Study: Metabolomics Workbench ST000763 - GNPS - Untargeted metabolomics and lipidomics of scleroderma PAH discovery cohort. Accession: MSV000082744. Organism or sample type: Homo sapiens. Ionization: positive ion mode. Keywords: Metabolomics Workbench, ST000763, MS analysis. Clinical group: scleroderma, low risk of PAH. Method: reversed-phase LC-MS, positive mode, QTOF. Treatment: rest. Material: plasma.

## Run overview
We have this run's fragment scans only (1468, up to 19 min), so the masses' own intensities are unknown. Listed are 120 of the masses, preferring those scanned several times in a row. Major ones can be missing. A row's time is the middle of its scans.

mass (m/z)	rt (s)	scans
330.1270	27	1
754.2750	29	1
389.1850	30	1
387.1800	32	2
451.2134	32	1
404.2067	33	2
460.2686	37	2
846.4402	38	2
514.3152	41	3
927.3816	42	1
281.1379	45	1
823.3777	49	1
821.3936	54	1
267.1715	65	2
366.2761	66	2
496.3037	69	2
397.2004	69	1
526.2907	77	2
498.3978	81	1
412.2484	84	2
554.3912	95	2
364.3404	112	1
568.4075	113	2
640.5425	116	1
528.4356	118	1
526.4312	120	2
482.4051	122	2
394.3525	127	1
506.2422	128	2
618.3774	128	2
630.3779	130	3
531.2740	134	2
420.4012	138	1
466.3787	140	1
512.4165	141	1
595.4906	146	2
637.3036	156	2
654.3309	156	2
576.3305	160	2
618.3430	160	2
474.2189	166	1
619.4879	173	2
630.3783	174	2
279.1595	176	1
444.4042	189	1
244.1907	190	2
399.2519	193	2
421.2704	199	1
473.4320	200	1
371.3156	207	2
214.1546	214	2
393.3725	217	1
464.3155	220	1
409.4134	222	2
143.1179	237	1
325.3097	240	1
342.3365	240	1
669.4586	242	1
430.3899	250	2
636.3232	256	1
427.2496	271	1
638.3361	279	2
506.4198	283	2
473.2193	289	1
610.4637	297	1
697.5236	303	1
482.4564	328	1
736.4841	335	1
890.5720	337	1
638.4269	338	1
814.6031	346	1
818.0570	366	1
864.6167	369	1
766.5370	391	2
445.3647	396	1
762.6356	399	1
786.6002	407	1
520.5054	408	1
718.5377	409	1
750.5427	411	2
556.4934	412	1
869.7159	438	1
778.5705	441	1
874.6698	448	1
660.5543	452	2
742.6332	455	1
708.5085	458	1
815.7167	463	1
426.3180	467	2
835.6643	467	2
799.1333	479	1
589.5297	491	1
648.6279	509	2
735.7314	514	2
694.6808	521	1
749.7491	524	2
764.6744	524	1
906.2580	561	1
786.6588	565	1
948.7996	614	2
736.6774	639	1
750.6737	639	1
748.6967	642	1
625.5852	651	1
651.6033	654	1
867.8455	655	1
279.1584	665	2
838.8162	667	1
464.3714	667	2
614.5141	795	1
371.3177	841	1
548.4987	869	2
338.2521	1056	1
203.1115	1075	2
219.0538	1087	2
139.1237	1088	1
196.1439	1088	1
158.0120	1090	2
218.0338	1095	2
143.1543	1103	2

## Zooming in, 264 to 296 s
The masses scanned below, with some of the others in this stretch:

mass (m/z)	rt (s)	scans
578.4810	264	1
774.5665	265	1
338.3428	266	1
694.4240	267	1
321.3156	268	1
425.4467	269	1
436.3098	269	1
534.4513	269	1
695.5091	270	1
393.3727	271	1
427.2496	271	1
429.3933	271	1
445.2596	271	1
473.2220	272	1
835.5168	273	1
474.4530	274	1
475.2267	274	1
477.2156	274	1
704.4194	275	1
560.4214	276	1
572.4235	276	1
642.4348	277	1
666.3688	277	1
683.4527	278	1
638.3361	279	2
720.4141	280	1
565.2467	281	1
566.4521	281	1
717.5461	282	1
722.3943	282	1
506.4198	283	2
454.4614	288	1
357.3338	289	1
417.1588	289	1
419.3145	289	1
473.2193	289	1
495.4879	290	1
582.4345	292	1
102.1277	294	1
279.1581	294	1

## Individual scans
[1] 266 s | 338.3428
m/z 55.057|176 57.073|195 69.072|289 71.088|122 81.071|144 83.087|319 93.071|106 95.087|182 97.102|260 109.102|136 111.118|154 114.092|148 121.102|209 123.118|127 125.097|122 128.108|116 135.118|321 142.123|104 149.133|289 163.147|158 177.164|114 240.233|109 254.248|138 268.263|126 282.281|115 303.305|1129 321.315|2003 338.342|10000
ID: [M+H]+ of FA 22:1 amide, C22H43NO; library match, given at the level the spectrum supports. The chain is known only by its carbons and double bonds.
Annotated peaks: m/z 81.071 C6H9+; m/z 83.087 C6H11+; m/z 93.071 C7H9+; m/z 95.087 C7H11+; m/z 97.102 C7H13+; m/z 109.102 C8H13+; m/z 111.118 C8H15+; m/z 114.092 C6H12NO+; m/z 121.102 C9H13+; m/z 123.118 C9H15+; m/z 125.097 C8H13O+; m/z 128.108 C7H14NO+; m/z 135.118 C10H15+; m/z 142.123 C8H16NO+; m/z 149.133 C11H17+; m/z 177.164 C13H21+; m/z 240.233 C15H30NO+; m/z 254.248 C16H32NO+; m/z 268.263 C17H34NO+; m/z 303.305 C22H39+; m/z 321.315 C22H41O+; m/z 338.342 C22H44NO+ (precursor)

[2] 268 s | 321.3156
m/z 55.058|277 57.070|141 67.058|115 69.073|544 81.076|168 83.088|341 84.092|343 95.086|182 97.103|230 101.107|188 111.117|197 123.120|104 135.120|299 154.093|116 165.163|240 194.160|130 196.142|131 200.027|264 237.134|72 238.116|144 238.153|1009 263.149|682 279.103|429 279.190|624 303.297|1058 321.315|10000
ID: Comes out with scan 1, and together they fit one molecule, C22H43NO, as [M+H]+ there and [M+H-NH3]+ here. So this ion is probably C22H41O+.

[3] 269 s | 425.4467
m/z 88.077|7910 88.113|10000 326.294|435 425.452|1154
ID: Best ion formula, uncertain: C27H57N2O+. (p = 0.51).
Annotated peaks: m/z 88.077 C4H10NO+; m/z 88.113 C5H14N+; m/z 425.452 C27H57N2O+ (precursor)

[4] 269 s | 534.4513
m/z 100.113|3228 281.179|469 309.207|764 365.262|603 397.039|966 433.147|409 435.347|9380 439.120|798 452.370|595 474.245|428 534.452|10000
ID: Formula candidates: C33H60NO4+, score 0.61. Under C33H60NO4+: fragment formulas: 435.347 C27H47O4+, 309.207 C18H29O4+.

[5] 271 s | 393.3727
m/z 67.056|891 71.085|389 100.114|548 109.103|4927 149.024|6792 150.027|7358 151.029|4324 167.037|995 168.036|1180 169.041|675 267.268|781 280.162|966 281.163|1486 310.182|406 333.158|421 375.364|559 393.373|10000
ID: Small ions: 109.103 C8H13+, 71.085 C5H11+.

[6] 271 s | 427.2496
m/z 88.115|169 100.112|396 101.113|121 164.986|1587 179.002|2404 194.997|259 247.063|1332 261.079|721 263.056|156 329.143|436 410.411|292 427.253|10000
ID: Formula candidates: C26H36ClN2O+, score 0.30. Small ions: 100.112 C6H14N+.

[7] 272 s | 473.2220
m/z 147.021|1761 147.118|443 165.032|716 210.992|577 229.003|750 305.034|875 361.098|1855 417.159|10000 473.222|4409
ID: Formula candidates: C23H39O6P2+, score 0.09. Losses from the precursor: C4H8 to 417.159.

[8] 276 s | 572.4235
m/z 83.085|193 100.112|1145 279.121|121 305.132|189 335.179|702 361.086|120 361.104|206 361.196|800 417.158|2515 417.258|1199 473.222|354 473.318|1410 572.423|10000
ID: Small ions: 100.112 C6H14N+, 83.085 C6H11+.

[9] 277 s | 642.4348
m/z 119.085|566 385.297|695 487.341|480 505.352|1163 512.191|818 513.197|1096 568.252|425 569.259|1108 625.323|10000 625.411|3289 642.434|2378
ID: Losses from the precursor: NH3 to 625.411. Small ions: 119.085 C9H11+.

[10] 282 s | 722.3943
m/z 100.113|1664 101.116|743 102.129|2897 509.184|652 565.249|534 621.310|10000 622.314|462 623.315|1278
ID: Small ions: 102.129 C6H16N+, 100.113 C6H14N+.

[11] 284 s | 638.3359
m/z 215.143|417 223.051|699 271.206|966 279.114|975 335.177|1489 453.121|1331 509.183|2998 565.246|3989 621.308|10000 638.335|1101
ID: Best ion formula, uncertain: C33H54NO7P2+. (p = 0.59).
Annotated peaks: m/z 215.143 C15H19O+; m/z 271.206 C19H27O+; m/z 453.121 C21H27O7P2+; m/z 509.183 C25H35O7P2+; m/z 565.246 C29H43O7P2+; m/z 621.308 C33H51O7P2+; m/z 638.335 C33H54NO7P2+ (precursor)
Possible structures for C33H50O7P2 [M+NH4]+ (probability): CC(C)(C)c1ccc(OP2OCC3(CO2)COP(=O)(Oc2ccc(C(C)(C)C)cc2C(C)(C)C)OC3)c(C(C)(C)C)c1: 39%; not listed: 61%

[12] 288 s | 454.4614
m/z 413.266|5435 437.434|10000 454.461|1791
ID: Probably FA 29:1, C29H56O2, as [M+NH4]+. (p = 0.72).
Annotated peaks: m/z 437.434 C29H57O2+; m/z 454.461 C29H60NO2+ (precursor)

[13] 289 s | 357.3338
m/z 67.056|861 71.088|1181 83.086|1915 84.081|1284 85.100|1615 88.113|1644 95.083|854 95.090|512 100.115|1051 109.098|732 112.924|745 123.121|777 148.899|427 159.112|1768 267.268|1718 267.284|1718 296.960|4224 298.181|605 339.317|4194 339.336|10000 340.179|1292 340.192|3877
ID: Small ions: 88.113 C5H14N+, 84.081 C5H10N+, 83.086 C6H11+.

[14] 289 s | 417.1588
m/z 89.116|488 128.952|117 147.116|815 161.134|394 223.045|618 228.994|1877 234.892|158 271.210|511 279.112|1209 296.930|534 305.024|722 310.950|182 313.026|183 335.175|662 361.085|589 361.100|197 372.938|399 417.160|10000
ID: Best ion formula, uncertain: C19H31O6P2+. A better scan would help confirm this.

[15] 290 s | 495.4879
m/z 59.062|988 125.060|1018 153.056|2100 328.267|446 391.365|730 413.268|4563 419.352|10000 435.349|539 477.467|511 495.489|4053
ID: Best ion formula, uncertain: C31H63N2O2+. This ion alone may not settle the call.

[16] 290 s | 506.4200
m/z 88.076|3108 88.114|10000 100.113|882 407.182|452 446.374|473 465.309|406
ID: Small ions: 100.113 C6H14N+, 88.076 C4H10NO+.

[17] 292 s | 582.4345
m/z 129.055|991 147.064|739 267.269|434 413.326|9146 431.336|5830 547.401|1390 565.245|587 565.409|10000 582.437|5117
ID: Best ion formula, uncertain: C33H60NO7+. (p = 0.64).
Annotated peaks: m/z 129.055 C6H9O3+; m/z 267.269 C18H35O+; m/z 413.326 C24H45O5+; m/z 431.336 C24H47O6+; m/z 547.401 C33H55O6+; m/z 565.409 C33H57O7+; m/z 582.437 C33H60NO7+ (precursor)

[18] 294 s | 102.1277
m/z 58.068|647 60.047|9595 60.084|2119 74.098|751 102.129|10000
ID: Best ion formula, uncertain: C6H16N+.

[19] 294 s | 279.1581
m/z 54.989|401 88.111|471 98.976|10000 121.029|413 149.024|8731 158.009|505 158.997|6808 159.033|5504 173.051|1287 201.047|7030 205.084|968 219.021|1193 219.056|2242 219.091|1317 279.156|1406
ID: Best ion formula, uncertain: C16H23O4+. Possibly formed in the source. Much of the strong signal is not assigned to this ion.

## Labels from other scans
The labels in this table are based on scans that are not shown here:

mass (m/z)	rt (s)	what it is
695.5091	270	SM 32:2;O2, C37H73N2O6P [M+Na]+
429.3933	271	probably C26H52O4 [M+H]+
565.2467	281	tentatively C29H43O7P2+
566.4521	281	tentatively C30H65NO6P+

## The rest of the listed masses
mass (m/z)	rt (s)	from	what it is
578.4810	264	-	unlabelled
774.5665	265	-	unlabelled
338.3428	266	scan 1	putatively FA 22:1 amide, C22H43NO [M+H]+, usually a lab contaminant
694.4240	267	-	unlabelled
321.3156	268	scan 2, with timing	probably [M+H-NH3]+ of the molecule that gives 338.3428 (putatively FA 22:1 amide), usually a lab contaminant
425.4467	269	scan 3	tentatively C27H57N2O+
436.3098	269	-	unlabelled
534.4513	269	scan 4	unlabelled
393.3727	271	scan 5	unlabelled
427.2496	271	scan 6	unlabelled
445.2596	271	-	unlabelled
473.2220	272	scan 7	unlabelled
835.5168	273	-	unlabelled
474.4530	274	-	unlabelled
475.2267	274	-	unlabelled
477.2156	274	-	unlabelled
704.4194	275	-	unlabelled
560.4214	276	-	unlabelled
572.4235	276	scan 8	unlabelled
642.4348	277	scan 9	unlabelled
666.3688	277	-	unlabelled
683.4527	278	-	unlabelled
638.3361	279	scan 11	tentatively C33H54NO7P2+
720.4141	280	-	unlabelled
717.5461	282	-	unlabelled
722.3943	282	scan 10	unlabelled
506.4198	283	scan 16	unlabelled
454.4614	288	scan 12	likely FA 29:1, C29H56O2 [M+NH4]+
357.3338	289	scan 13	unlabelled
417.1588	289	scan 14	tentatively C19H31O6P2+
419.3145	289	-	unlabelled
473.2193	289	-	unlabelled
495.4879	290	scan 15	tentatively C31H63N2O2+
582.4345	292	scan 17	tentatively C33H60NO7+
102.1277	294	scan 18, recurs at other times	tentatively C6H16N+ (perhaps background, or a peak's tail)
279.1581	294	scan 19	tentatively C16H23O4+ (the spectrum may be mixed)

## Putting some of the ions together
- At 266 s, 2 masses probably come from one molecule, putatively FA 22:1 amide (C22H43NO), usually a lab contaminant: 338.3428 [M+H]+ and 321.3156 [M+H-NH3]+.